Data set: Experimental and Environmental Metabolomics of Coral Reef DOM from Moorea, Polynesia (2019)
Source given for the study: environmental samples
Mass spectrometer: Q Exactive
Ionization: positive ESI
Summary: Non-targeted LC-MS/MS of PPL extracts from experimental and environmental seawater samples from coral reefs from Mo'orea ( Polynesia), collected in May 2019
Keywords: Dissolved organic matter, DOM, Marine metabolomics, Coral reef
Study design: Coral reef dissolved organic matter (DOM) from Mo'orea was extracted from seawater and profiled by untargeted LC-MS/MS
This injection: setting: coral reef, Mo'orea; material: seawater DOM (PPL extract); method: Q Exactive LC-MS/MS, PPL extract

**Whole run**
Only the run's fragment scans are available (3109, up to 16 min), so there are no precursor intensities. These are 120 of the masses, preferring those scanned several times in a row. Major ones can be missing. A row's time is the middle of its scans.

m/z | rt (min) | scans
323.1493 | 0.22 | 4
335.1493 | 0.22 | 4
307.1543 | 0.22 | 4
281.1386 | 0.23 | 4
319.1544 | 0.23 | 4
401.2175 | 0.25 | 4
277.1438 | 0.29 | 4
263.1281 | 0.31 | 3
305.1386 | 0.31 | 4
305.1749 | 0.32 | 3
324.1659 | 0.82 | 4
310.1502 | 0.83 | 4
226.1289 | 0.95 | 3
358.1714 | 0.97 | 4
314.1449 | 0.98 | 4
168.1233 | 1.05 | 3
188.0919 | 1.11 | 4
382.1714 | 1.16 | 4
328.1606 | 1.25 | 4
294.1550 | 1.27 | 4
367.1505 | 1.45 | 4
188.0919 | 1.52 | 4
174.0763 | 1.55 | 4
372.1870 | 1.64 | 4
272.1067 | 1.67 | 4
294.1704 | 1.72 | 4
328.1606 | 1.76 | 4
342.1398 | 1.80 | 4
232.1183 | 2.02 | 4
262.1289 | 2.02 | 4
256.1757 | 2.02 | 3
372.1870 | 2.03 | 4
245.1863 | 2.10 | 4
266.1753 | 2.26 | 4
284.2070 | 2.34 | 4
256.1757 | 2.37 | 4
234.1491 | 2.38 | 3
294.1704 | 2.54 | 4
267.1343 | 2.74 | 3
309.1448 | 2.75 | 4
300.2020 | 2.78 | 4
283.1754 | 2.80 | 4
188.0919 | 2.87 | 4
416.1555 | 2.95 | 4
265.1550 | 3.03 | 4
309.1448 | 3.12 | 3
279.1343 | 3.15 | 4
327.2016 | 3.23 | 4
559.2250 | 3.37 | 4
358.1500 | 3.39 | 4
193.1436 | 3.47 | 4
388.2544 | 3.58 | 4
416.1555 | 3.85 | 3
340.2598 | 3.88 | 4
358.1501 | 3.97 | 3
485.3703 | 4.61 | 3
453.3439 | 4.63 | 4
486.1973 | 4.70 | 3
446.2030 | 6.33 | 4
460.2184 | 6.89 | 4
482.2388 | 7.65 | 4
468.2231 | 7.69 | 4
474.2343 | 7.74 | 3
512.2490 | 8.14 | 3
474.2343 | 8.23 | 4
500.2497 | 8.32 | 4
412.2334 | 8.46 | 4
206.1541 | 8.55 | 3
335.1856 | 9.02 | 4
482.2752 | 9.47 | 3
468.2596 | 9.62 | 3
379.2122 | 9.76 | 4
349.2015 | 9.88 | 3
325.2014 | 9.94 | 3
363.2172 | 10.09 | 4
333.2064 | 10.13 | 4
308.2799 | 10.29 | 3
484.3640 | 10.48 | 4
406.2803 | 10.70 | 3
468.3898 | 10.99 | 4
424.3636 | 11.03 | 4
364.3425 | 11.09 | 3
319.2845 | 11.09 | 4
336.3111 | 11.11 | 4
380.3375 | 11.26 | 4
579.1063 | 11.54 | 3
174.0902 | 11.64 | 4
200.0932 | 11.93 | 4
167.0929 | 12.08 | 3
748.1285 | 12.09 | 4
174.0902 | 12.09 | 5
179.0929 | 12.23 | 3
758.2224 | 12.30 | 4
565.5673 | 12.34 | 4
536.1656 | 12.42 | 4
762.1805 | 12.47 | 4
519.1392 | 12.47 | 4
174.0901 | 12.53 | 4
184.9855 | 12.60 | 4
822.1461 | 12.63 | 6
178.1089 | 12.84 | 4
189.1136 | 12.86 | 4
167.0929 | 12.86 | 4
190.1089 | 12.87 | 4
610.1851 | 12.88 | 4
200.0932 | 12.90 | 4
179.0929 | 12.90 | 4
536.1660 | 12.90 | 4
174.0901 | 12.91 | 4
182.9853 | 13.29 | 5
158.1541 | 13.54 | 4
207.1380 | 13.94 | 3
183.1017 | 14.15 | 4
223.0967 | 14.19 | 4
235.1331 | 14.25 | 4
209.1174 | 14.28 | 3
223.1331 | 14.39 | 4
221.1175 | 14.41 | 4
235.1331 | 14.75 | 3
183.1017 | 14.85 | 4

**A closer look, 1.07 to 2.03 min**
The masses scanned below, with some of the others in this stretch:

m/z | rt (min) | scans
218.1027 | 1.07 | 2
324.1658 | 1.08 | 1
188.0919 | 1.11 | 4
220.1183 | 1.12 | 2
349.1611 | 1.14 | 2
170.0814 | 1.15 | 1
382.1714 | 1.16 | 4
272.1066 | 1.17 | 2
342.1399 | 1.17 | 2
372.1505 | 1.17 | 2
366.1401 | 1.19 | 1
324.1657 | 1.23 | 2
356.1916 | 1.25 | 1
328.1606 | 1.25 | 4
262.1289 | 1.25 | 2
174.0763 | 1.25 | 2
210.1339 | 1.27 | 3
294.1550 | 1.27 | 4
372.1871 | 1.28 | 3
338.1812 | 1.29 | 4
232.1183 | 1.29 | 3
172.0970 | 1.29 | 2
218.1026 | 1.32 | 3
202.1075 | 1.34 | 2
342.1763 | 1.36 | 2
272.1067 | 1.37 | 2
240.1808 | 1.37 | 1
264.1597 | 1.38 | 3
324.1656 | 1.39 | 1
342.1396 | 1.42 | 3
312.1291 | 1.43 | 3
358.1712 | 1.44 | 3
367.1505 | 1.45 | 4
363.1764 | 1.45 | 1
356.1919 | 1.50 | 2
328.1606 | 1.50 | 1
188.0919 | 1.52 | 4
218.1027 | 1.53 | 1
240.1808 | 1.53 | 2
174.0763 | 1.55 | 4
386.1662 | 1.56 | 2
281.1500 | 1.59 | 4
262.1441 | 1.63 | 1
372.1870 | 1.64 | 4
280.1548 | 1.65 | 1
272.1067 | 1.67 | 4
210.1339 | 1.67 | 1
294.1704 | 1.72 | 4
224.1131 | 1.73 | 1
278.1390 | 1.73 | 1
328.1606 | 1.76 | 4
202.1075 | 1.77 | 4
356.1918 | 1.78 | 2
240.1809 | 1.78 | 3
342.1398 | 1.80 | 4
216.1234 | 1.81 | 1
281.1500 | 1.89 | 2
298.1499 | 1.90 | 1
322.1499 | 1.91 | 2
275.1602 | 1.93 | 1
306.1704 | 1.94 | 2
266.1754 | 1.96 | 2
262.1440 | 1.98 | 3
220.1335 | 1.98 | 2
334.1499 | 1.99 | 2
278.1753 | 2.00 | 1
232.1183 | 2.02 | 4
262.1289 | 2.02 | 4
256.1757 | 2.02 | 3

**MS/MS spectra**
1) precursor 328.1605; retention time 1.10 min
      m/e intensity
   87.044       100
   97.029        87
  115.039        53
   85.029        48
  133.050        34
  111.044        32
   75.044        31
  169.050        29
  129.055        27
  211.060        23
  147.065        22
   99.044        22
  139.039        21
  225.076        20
C12H26NO9+; most likely C12H22O9 as [M+NH4]+. No structure assigned.
Peaks:
225.076 = C11H13O5+
211.060 = C10H11O5+
169.050 = C8H9O4+
147.065 = C6H11O4+
139.039 = C7H7O3+
133.050 = C5H9O4+
129.055 = C6H9O3+
115.039 = C5H7O3+
111.044 = C6H7O2+
99.044 = C5H7O2+
97.029 = C5H5O2+
87.044 = C4H7O2+
85.029 = C4H5O2+
75.044 = C3H7O2+

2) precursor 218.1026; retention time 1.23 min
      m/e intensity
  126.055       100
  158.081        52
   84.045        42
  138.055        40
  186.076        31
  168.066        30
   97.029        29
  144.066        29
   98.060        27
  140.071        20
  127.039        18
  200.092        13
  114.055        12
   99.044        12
Ion formula C9H16NO5+; adduct and structure open.
Peaks:
200.092 = C9H14NO4+ (loss of H2O)
186.076 = C8H12NO4+ (loss of CH4O)
168.066 = C8H10NO3+
158.081 = C7H12NO3+ (loss of C2H4O2)
144.066 = C6H10NO3+ (loss of C3H6O2)
140.071 = C7H10NO2+ (loss of C2H6O3)
138.055 = C7H8NO2+
127.039 = C6H7O3+ (loss of C3H9NO2)
126.055 = C6H8NO2+ (loss of C3H8O3)
114.055 = C5H8NO2+
99.044 = C5H7O2+
98.060 = C5H8NO+
97.029 = C5H5O2+
84.045 = C4H6NO+

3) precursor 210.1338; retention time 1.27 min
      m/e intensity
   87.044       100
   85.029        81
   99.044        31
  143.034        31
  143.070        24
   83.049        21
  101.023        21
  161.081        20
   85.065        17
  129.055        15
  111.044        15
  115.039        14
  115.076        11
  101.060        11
C8H20NO5+; most likely C8H16O5 as [M+NH4]+. No structure assigned.
Peaks:
161.081 = C7H13O4+
143.070 = C7H11O3+
129.055 = C6H9O3+
115.076 = C6H11O2+
115.039 = C5H7O3+
111.044 = C6H7O2+
101.060 = C5H9O2+
101.023 = C4H5O3+
99.044 = C5H7O2+
87.044 = C4H7O2+
85.065 = C5H9O+
85.029 = C4H5O2+
83.049 = C5H7O+

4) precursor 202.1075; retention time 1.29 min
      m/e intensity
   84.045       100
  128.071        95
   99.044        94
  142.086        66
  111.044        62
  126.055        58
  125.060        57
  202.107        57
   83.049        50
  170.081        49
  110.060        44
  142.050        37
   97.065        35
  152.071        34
Ion formula C9H16NO4+; adduct and structure open.
Peaks:
202.107 = C9H16NO4+ precursor
170.081 = C8H12NO3+ (loss of CH4O)
152.071 = C8H10NO2+
142.086 = C7H12NO2+ (loss of C2H4O2)
142.050 = C6H8NO3+ (loss of C3H8O)
128.071 = C6H10NO2+ (loss of C3H6O2)
126.055 = C6H8NO2+ (loss of C3H8O2)
125.060 = C7H9O2+ (loss of C2H7NO2)
111.044 = C6H7O2+ (loss of C3H9NO2)
110.060 = C6H8NO+ (loss of C3H8O3)
99.044 = C5H7O2+
97.065 = C6H9O+
84.045 = C4H6NO+
83.049 = C5H7O+

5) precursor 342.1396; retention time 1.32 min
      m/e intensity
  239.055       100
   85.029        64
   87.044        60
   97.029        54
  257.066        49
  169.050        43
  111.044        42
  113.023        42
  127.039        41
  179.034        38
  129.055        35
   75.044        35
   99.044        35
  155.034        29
C12H24NO10+; most likely C12H20O10 as [M+NH4]+. No structure assigned.
Peaks:
257.066 = C11H13O7+
239.055 = C11H11O6+
179.034 = C9H7O4+
169.050 = C8H9O4+
155.034 = C7H7O4+
129.055 = C6H9O3+
127.039 = C6H7O3+
113.023 = C5H5O3+
111.044 = C6H7O2+
99.044 = C5H7O2+
97.029 = C5H5O2+
87.044 = C4H7O2+
85.029 = C4H5O2+
75.044 = C3H7O2+

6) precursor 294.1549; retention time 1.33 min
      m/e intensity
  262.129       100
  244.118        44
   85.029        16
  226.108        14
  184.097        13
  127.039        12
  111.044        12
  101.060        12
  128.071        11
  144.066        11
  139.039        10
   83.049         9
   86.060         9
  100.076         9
Ion formula C12H24NO7+; adduct and structure open. Likely class: Organooxygen compounds.
Peaks:
262.129 = C11H20NO6+ (loss of CH4O)
244.118 = C11H18NO5+
226.108 = C11H16NO4+
184.097 = C9H14NO3+
144.066 = C6H10NO3+
139.039 = C7H7O3+
128.071 = C6H10NO2+
127.039 = C6H7O3+
111.044 = C6H7O2+
101.060 = C5H9O2+
100.076 = C5H10NO+
86.060 = C4H8NO+
85.029 = C4H5O2+
83.049 = C5H7O+

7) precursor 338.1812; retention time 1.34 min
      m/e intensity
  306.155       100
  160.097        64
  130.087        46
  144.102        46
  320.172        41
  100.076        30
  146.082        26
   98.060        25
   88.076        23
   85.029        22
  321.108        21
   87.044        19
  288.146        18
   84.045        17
Ion formula C14H28NO8+; adduct and structure open.
Peaks:
306.155 = C13H24NO7+ (loss of CH4O)
160.097 = C7H14NO3+
146.082 = C6H12NO3+
144.102 = C7H14NO2+
130.087 = C6H12NO2+
100.076 = C5H10NO+
98.060 = C5H8NO+
88.076 = C4H10NO+
87.044 = C4H7O2+
85.029 = C4H5O2+
84.045 = C4H6NO+

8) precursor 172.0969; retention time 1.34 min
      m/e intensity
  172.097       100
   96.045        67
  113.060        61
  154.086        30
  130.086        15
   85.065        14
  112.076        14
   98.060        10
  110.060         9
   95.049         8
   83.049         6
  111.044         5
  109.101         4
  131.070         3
Ion formula C8H14NO3+; adduct and structure open.
Peaks:
172.097 = C8H14NO3+ precursor
154.086 = C8H12NO2+ (loss of H2O)
131.070 = C6H11O3+ (loss of C2H3N)
130.086 = C6H12NO2+ (loss of C2H2O)
113.060 = C6H9O2+ (loss of C2H5NO)
112.076 = C6H10NO+ (loss of C2H4O2)
111.044 = C6H7O2+ (loss of C2H7NO)
110.060 = C6H8NO+ (loss of C2H6O2)
98.060 = C5H8NO+ (loss of C3H6O2)
96.045 = C5H6NO+ (loss of C3H8O2)
95.049 = C6H7O+ (loss of C2H7NO2)
85.065 = C5H9O+ (loss of C3H5NO2)
83.049 = C5H7O+ (loss of C3H7NO2)

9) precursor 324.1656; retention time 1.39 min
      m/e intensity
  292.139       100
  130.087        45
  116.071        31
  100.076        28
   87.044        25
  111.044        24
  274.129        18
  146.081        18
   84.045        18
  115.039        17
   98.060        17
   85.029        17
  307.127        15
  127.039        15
C13H26NO8+; most likely C13H25NO8 as [M+H]+. No structure assigned. Likely class: Organooxygen compounds.
Peaks:
292.139 = C12H22NO7+ (loss of CH4O)
274.129 = C12H20NO6+
146.081 = C6H12NO3+
130.087 = C6H12NO2+
127.039 = C6H7O3+
116.071 = C5H10NO2+
115.039 = C5H7O3+
111.044 = C6H7O2+
100.076 = C5H10NO+
98.060 = C5H8NO+
87.044 = C4H7O2+
85.029 = C4H5O2+
84.045 = C4H6NO+

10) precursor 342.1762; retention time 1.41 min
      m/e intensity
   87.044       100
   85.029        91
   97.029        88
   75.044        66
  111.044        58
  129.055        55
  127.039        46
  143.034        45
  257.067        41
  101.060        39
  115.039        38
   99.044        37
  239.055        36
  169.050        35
C13H28NO9+; most likely C13H24O9 as [M+NH4]+. No structure assigned. Likely class: Organooxygen compounds.
Peaks:
169.050 = C8H9O4+
143.034 = C6H7O4+
129.055 = C6H9O3+
127.039 = C6H7O3+
115.039 = C5H7O3+
111.044 = C6H7O2+
101.060 = C5H9O2+
99.044 = C5H7O2+
97.029 = C5H5O2+
87.044 = C4H7O2+
85.029 = C4H5O2+
75.044 = C3H7O2+

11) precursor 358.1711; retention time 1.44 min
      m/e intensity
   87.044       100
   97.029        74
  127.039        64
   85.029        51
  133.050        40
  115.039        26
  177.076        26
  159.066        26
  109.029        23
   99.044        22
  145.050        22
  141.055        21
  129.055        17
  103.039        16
C13H28NO10+; most likely C13H24O10 as [M+NH4]+. No structure assigned. Likely class: Organooxygen compounds.
Peaks:
177.076 = C7H13O5+
159.066 = C7H11O4+
145.050 = C6H9O4+
141.055 = C7H9O3+
133.050 = C5H9O4+
129.055 = C6H9O3+
127.039 = C6H7O3+
115.039 = C5H7O3+
109.029 = C6H5O2+
103.039 = C4H7O3+
99.044 = C5H7O2+
97.029 = C5H5O2+
87.044 = C4H7O2+
85.029 = C4H5O2+

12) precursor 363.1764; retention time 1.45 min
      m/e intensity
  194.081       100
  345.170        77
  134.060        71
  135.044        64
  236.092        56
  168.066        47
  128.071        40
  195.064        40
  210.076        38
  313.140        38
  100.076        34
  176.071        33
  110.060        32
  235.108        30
C15H27N2O8+; most likely C15H26N2O8 as [M+H]+. No structure assigned. Likely class: Organooxygen compounds.
Peaks:
313.140 = C14H21N2O6+
236.092 = C12H14NO4+
235.108 = C12H15N2O3+
194.081 = C10H12NO3+
176.071 = C10H10NO2+
168.066 = C8H10NO3+
135.044 = C8H7O2+
134.060 = C8H8NO+
128.071 = C6H10NO2+
110.060 = C6H8NO+
100.076 = C5H10NO+
Structure candidates for C15H26N2O8 [M+H]+, most likely first:
14% COC(=O)C1(OC)CC(O)C(NC(C)=O)C(C(NC(C)=O)C(C)O)O1 (in silico)
86% none of these

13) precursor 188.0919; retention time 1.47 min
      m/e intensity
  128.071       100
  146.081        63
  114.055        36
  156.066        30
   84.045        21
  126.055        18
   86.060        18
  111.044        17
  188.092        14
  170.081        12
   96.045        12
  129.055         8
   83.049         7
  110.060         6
Ion formula C8H14NO4+; adduct and structure open. Likely class: Organooxygen compounds.
Peaks:
188.092 = C8H14NO4+ precursor
170.081 = C8H12NO3+ (loss of H2O)
156.066 = C7H10NO3+ (loss of CH4O)
146.081 = C6H12NO3+ (loss of C2H2O)
129.055 = C6H9O3+ (loss of C2H5NO)
128.071 = C6H10NO2+ (loss of C2H4O2)
126.055 = C6H8NO2+ (loss of C2H6O2)
114.055 = C5H8NO2+ (loss of C3H6O2)
111.044 = C6H7O2+ (loss of C2H7NO2)
110.060 = C6H8NO+ (loss of C2H6O3)
96.045 = C5H6NO+ (loss of C3H8O3)
86.060 = C4H8NO+
84.045 = C4H6NO+
83.049 = C5H7O+

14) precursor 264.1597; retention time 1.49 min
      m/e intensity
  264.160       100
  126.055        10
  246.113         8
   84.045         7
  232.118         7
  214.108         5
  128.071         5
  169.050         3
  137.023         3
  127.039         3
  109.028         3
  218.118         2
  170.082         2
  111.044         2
Ion formula C15H22NO3+; adduct and structure open.
Peaks:
264.160 = C15H22NO3+ precursor
218.118 = C13H16NO2+ (loss of C2H6O)
170.082 = C8H12NO3+ (loss of C7H10)
137.023 = C7H5O3+
128.071 = C6H10NO2+
127.039 = C6H7O3+
126.055 = C6H8NO2+
111.044 = C6H7O2+
109.028 = C6H5O2+
84.045 = C4H6NO+

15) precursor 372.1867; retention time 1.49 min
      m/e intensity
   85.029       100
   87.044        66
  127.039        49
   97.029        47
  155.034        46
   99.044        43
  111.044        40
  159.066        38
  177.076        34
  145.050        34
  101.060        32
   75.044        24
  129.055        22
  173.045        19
C14H30NO10+; most likely C14H26O10 as [M+NH4]+. No structure assigned. Likely class: Organooxygen compounds.
Peaks:
177.076 = C7H13O5+
173.045 = C7H9O5+
159.066 = C7H11O4+
155.034 = C7H7O4+
145.050 = C6H9O4+
129.055 = C6H9O3+
127.039 = C6H7O3+
111.044 = C6H7O2+
101.060 = C5H9O2+
99.044 = C5H7O2+
97.029 = C5H5O2+
87.044 = C4H7O2+
85.029 = C4H5O2+
75.044 = C3H7O2+

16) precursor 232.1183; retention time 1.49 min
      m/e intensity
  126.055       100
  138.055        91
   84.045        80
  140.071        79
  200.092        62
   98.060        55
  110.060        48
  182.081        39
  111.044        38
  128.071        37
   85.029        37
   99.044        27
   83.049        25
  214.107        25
Ion formula C10H18NO5+; adduct and structure open.
Peaks:
214.107 = C10H16NO4+ (loss of H2O)
200.092 = C9H14NO4+ (loss of CH4O)
182.081 = C9H12NO3+
140.071 = C7H10NO2+ (loss of C3H8O3)
138.055 = C7H8NO2+
128.071 = C6H10NO2+
126.055 = C6H8NO2+
111.044 = C6H7O2+
110.060 = C6H8NO+
99.044 = C5H7O2+
98.060 = C5H8NO+
85.029 = C4H5O2+
84.045 = C4H6NO+
83.049 = C5H7O+

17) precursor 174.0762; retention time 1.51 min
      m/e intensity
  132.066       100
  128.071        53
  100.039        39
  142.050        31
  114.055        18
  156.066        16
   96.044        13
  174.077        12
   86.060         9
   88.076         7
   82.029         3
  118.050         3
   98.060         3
C7H12NO4+; most likely C7H11NO4 as [M+H]+. No structure assigned. Likely class: Carboxylic acids and derivatives.
Peaks:
174.077 = C7H12NO4+ precursor
156.066 = C7H10NO3+ (loss of H2O)
142.050 = C6H8NO3+ (loss of CH4O)
132.066 = C5H10NO3+ (loss of C2H2O)
128.071 = C6H10NO2+ (loss of CH2O2)
114.055 = C5H8NO2+ (loss of C2H4O2)
100.039 = C4H6NO2+ (loss of C3H6O2)
96.044 = C5H6NO+ (loss of C2H6O3)
88.076 = C4H10NO+ (loss of C3H2O3)
86.060 = C4H8NO+ (loss of C3H4O3)

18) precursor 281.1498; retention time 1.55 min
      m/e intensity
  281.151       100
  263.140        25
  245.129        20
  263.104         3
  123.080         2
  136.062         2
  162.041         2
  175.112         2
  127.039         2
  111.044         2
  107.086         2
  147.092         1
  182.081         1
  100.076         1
Best ion formula, uncertain: C14H21N2O4+.
Peaks:
281.151 = C14H21N2O4+ precursor
263.140 = C14H19N2O3+ (loss of H2O)
245.129 = C14H17N2O2+ (loss of 2 H2O)
182.081 = C9H12NO3+ (loss of C5H9NO)
175.112 = C12H15O+
147.092 = C9H11N2+
127.039 = C6H7O3+
123.080 = C8H11O+
111.044 = C6H7O2+
107.086 = C8H11+
100.076 = C5H10NO+

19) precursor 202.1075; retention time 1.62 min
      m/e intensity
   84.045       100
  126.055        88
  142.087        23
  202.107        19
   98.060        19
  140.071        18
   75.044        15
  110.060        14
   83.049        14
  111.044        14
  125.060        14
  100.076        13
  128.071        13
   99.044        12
Ion formula C9H16NO4+; adduct and structure open.
Peaks:
202.107 = C9H16NO4+ precursor
142.087 = C7H12NO2+ (loss of C2H4O2)
140.071 = C7H10NO2+ (loss of C2H6O2)
128.071 = C6H10NO2+ (loss of C3H6O2)
126.055 = C6H8NO2+ (loss of C3H8O2)
125.060 = C7H9O2+ (loss of C2H7NO2)
111.044 = C6H7O2+ (loss of C3H9NO2)
110.060 = C6H8NO+ (loss of C3H8O3)
100.076 = C5H10NO+
99.044 = C5H7O2+
98.060 = C5H8NO+
84.045 = C4H6NO+
83.049 = C5H7O+
75.044 = C3H7O2+

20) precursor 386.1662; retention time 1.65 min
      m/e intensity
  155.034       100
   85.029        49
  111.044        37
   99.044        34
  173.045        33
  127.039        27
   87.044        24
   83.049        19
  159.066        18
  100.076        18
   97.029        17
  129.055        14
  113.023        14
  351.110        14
C14H28NO11+; most likely C14H24O11 as [M+NH4]+. No structure assigned. Likely class: Organooxygen compounds.
Peaks:
173.045 = C7H9O5+
159.066 = C7H11O4+
155.034 = C7H7O4+
129.055 = C6H9O3+
127.039 = C6H7O3+
113.023 = C5H5O3+
111.044 = C6H7O2+
99.044 = C5H7O2+
97.029 = C5H5O2+
87.044 = C4H7O2+
85.029 = C4H5O2+
83.049 = C5H7O+

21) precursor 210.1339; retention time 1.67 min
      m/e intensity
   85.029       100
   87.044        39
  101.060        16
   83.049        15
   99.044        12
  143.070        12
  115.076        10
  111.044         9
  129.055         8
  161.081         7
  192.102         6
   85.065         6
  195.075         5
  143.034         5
C8H20NO5+; most likely C8H16O5 as [M+NH4]+. No structure assigned. Likely class: Organooxygen compounds.
Peaks:
161.081 = C7H13O4+
143.070 = C7H11O3+
129.055 = C6H9O3+
115.076 = C6H11O2+
111.044 = C6H7O2+
101.060 = C5H9O2+
99.044 = C5H7O2+
87.044 = C4H7O2+
85.065 = C5H9O+
85.029 = C4H5O2+
83.049 = C5H7O+

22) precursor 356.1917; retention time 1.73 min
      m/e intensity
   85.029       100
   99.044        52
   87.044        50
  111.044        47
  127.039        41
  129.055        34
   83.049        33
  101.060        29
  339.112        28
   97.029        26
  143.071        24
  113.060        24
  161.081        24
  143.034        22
Ion formula C14H30NO9+; adduct and structure open. Another ion of the same compound would help confirm this.
Peaks:
161.081 = C7H13O4+
143.071 = C7H11O3+
143.034 = C6H7O4+
129.055 = C6H9O3+
127.039 = C6H7O3+
113.060 = C6H9O2+
111.044 = C6H7O2+
101.060 = C5H9O2+
99.044 = C5H7O2+
97.029 = C5H5O2+
87.044 = C4H7O2+
85.029 = C4H5O2+
83.049 = C5H7O+

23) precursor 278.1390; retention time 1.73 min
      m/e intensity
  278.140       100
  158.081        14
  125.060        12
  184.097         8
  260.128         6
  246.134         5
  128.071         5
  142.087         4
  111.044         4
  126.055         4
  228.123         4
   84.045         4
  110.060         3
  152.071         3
Ion formula C15H20NO4+; adduct and structure open.
Peaks:
278.140 = C15H20NO4+ precursor
260.128 = C15H18NO3+ (loss of H2O)
228.123 = C11H18NO4+ (loss of C4H2)
184.097 = C9H14NO3+ (loss of C6H6O)
158.081 = C7H12NO3+
152.071 = C8H10NO2+
142.087 = C7H12NO2+
128.071 = C6H10NO2+
126.055 = C6H8NO2+
125.060 = C7H9O2+
111.044 = C6H7O2+
110.060 = C6H8NO+
84.045 = C4H6NO+

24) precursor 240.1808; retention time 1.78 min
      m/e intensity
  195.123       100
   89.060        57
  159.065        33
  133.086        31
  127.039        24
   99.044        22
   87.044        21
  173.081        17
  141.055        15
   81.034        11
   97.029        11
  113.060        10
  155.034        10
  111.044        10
C10H26NO5+; most likely C10H22O5 as [M+NH4]+. No structure assigned.
Peaks:
195.123 = C8H19O5+ (loss of C2H7N)
113.060 = C6H9O2+
111.044 = C6H7O2+
99.044 = C5H7O2+
97.029 = C5H5O2+
89.060 = C4H9O2+
87.044 = C4H7O2+
81.034 = C5H5O+

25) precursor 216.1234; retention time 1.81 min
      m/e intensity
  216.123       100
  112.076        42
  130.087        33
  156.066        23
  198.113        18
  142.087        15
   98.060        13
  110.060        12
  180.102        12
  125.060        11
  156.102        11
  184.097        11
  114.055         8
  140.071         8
C10H18NO4+; most likely C10H17NO4 as [M+H]+. No structure assigned.
Peaks:
216.123 = C10H18NO4+ precursor
198.113 = C10H16NO3+ (loss of H2O)
184.097 = C9H14NO3+ (loss of CH4O)
180.102 = C10H14NO2+ (loss of 2 H2O)
156.102 = C8H14NO2+ (loss of C2H4O2)
156.066 = C7H10NO3+ (loss of C3H8O)
142.087 = C7H12NO2+ (loss of C3H6O2)
140.071 = C7H10NO2+ (loss of C3H8O2)
130.087 = C6H12NO2+ (loss of C4H6O2)
125.060 = C7H9O2+ (loss of C3H9NO2)
114.055 = C5H8NO2+
112.076 = C6H10NO+
110.060 = C6H8NO+
98.060 = C5H8NO+

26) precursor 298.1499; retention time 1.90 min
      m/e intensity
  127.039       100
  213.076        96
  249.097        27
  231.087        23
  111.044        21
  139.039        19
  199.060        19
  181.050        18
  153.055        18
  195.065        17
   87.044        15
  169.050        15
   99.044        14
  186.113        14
C11H24NO8+; most likely C11H20O8 as [M+NH4]+. No structure assigned.
Peaks:
249.097 = C10H17O7+
231.087 = C10H15O6+
213.076 = C10H13O5+
199.060 = C9H11O5+
195.065 = C10H11O4+
186.113 = C9H16NO3+
181.050 = C9H9O4+
169.050 = C8H9O4+
153.055 = C8H9O3+
139.039 = C7H7O3+
127.039 = C6H7O3+
111.044 = C6H7O2+
99.044 = C5H7O2+
87.044 = C4H7O2+

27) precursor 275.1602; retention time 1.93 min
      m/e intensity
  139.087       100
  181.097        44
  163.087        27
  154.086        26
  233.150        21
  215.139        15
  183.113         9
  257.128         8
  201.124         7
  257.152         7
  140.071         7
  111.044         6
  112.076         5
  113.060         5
Ion formula C12H23N2O5+; adduct and structure open.
Peaks:
233.150 = C10H21N2O4+ (loss of C2H2O)
215.139 = C10H19N2O3+ (loss of C2H4O2)
201.124 = C9H17N2O3+ (loss of C3H6O2)
183.113 = C9H15N2O2+ (loss of C3H8O3)
181.097 = C9H13N2O2+
163.087 = C9H11N2O+
154.086 = C8H12NO2+
140.071 = C7H10NO2+
139.087 = C7H11N2O+
113.060 = C6H9O2+
112.076 = C6H10NO+
111.044 = C6H7O2+

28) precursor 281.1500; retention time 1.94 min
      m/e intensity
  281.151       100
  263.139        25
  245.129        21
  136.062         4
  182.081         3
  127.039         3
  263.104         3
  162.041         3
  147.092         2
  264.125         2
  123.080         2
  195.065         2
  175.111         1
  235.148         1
Best ion formula, uncertain: C14H21N2O4+.
Peaks:
281.151 = C14H21N2O4+ precursor
263.139 = C14H19N2O3+ (loss of H2O)
245.129 = C14H17N2O2+ (loss of 2 H2O)
195.065 = C10H11O4+ (loss of C4H10N2)
182.081 = C9H12NO3+ (loss of C5H9NO)
175.111 = C12H15O+
147.092 = C9H11N2+
127.039 = C6H7O3+
123.080 = C8H11O+

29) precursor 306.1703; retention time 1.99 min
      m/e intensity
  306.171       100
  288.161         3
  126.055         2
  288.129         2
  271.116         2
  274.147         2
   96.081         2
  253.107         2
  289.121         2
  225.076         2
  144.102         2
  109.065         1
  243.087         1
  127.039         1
Ion formula C17H24NO4+; adduct and structure open.
Peaks:
306.171 = C17H24NO4+ precursor
144.102 = C7H14NO2+
127.039 = C6H7O3+
126.055 = C6H8NO2+
109.065 = C7H9O+
96.081 = C6H10N+

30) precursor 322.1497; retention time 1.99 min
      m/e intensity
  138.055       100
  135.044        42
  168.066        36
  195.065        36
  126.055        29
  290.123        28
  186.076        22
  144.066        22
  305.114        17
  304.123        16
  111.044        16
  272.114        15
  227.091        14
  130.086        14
C13H24NO8+; most likely C13H23NO8 as [M+H]+. No structure assigned.
Peaks:
290.123 = C12H20NO7+ (loss of CH4O)
272.114 = C12H18NO6+
227.091 = C11H15O5+
195.065 = C10H11O4+
186.076 = C8H12NO4+
168.066 = C8H10NO3+
144.066 = C6H10NO3+
138.055 = C7H8NO2+
135.044 = C8H7O2+
130.086 = C6H12NO2+
126.055 = C6H8NO2+
111.044 = C6H7O2+

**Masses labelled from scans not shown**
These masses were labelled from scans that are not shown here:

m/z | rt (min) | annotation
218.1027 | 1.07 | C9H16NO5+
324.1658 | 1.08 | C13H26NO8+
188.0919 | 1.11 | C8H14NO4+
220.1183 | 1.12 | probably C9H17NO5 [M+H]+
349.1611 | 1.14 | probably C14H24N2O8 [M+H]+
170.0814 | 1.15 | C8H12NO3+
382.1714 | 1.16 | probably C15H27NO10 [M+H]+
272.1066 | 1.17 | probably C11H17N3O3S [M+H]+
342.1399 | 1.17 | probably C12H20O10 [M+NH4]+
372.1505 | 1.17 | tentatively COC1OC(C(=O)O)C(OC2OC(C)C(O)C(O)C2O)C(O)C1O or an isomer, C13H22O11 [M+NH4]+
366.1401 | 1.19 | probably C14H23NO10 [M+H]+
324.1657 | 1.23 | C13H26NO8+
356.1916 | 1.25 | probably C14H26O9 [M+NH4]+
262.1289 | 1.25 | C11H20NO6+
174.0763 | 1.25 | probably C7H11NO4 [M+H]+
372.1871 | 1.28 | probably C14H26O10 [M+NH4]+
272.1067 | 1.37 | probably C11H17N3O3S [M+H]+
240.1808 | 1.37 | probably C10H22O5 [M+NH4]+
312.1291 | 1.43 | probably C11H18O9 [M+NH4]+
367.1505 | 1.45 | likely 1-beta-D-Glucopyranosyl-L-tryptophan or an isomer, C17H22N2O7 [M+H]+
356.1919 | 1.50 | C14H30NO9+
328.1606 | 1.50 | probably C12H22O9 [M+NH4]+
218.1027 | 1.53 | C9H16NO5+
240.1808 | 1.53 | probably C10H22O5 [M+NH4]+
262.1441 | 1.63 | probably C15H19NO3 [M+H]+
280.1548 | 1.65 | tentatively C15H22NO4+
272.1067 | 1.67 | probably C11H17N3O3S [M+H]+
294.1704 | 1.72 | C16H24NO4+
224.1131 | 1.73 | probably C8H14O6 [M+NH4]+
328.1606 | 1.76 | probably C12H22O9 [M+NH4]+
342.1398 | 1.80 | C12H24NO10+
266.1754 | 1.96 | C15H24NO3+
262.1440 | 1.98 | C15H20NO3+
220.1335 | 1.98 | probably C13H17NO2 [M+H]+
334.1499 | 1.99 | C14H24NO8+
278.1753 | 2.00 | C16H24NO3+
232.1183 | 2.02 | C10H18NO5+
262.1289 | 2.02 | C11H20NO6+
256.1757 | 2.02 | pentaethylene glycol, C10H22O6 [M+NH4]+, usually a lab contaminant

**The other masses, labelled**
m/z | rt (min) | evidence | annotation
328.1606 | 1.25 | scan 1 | probably C12H22O9 [M+NH4]+
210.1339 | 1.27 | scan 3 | probably C8H16O5 [M+NH4]+
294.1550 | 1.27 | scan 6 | C12H24NO7+
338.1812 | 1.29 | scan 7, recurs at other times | C14H28NO8+ (perhaps background, or a peak's tail)
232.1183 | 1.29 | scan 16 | C10H18NO5+
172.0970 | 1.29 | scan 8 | C8H14NO3+
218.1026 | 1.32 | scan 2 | C9H16NO5+
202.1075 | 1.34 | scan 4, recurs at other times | C9H16NO4+ (perhaps background, or a peak's tail)
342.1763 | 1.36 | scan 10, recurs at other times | probably C13H24O9 [M+NH4]+ (perhaps background, or a peak's tail)
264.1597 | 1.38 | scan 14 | C15H22NO3+
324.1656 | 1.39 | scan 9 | probably C13H25NO8 [M+H]+
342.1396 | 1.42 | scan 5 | probably C12H20O10 [M+NH4]+
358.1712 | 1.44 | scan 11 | probably C13H24O10 [M+NH4]+
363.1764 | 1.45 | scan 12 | probably C15H26N2O8 [M+H]+
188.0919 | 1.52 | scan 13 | C8H14NO4+
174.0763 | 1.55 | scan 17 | probably C7H11NO4 [M+H]+
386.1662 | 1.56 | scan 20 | probably C14H24O11 [M+NH4]+
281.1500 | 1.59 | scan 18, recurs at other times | tentatively C14H21N2O4+ (perhaps background, or a peak's tail)
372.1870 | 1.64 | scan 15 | probably C14H26O10 [M+NH4]+
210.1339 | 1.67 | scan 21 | probably C8H16O5 [M+NH4]+
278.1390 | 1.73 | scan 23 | C15H20NO4+
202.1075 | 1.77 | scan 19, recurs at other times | C9H16NO4+ (perhaps background, or a peak's tail)
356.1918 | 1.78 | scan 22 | probably C14H30NO9+
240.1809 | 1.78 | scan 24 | probably C10H22O5 [M+NH4]+
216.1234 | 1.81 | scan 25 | probably C10H17NO4 [M+H]+
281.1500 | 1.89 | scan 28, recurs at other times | tentatively C14H21N2O4+ (perhaps background, or a peak's tail)
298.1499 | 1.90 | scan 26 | probably C11H20O8 [M+NH4]+
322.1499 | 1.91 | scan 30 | probably C13H23NO8 [M+H]+
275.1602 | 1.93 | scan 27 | C12H23N2O5+
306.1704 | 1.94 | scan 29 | C17H24NO4+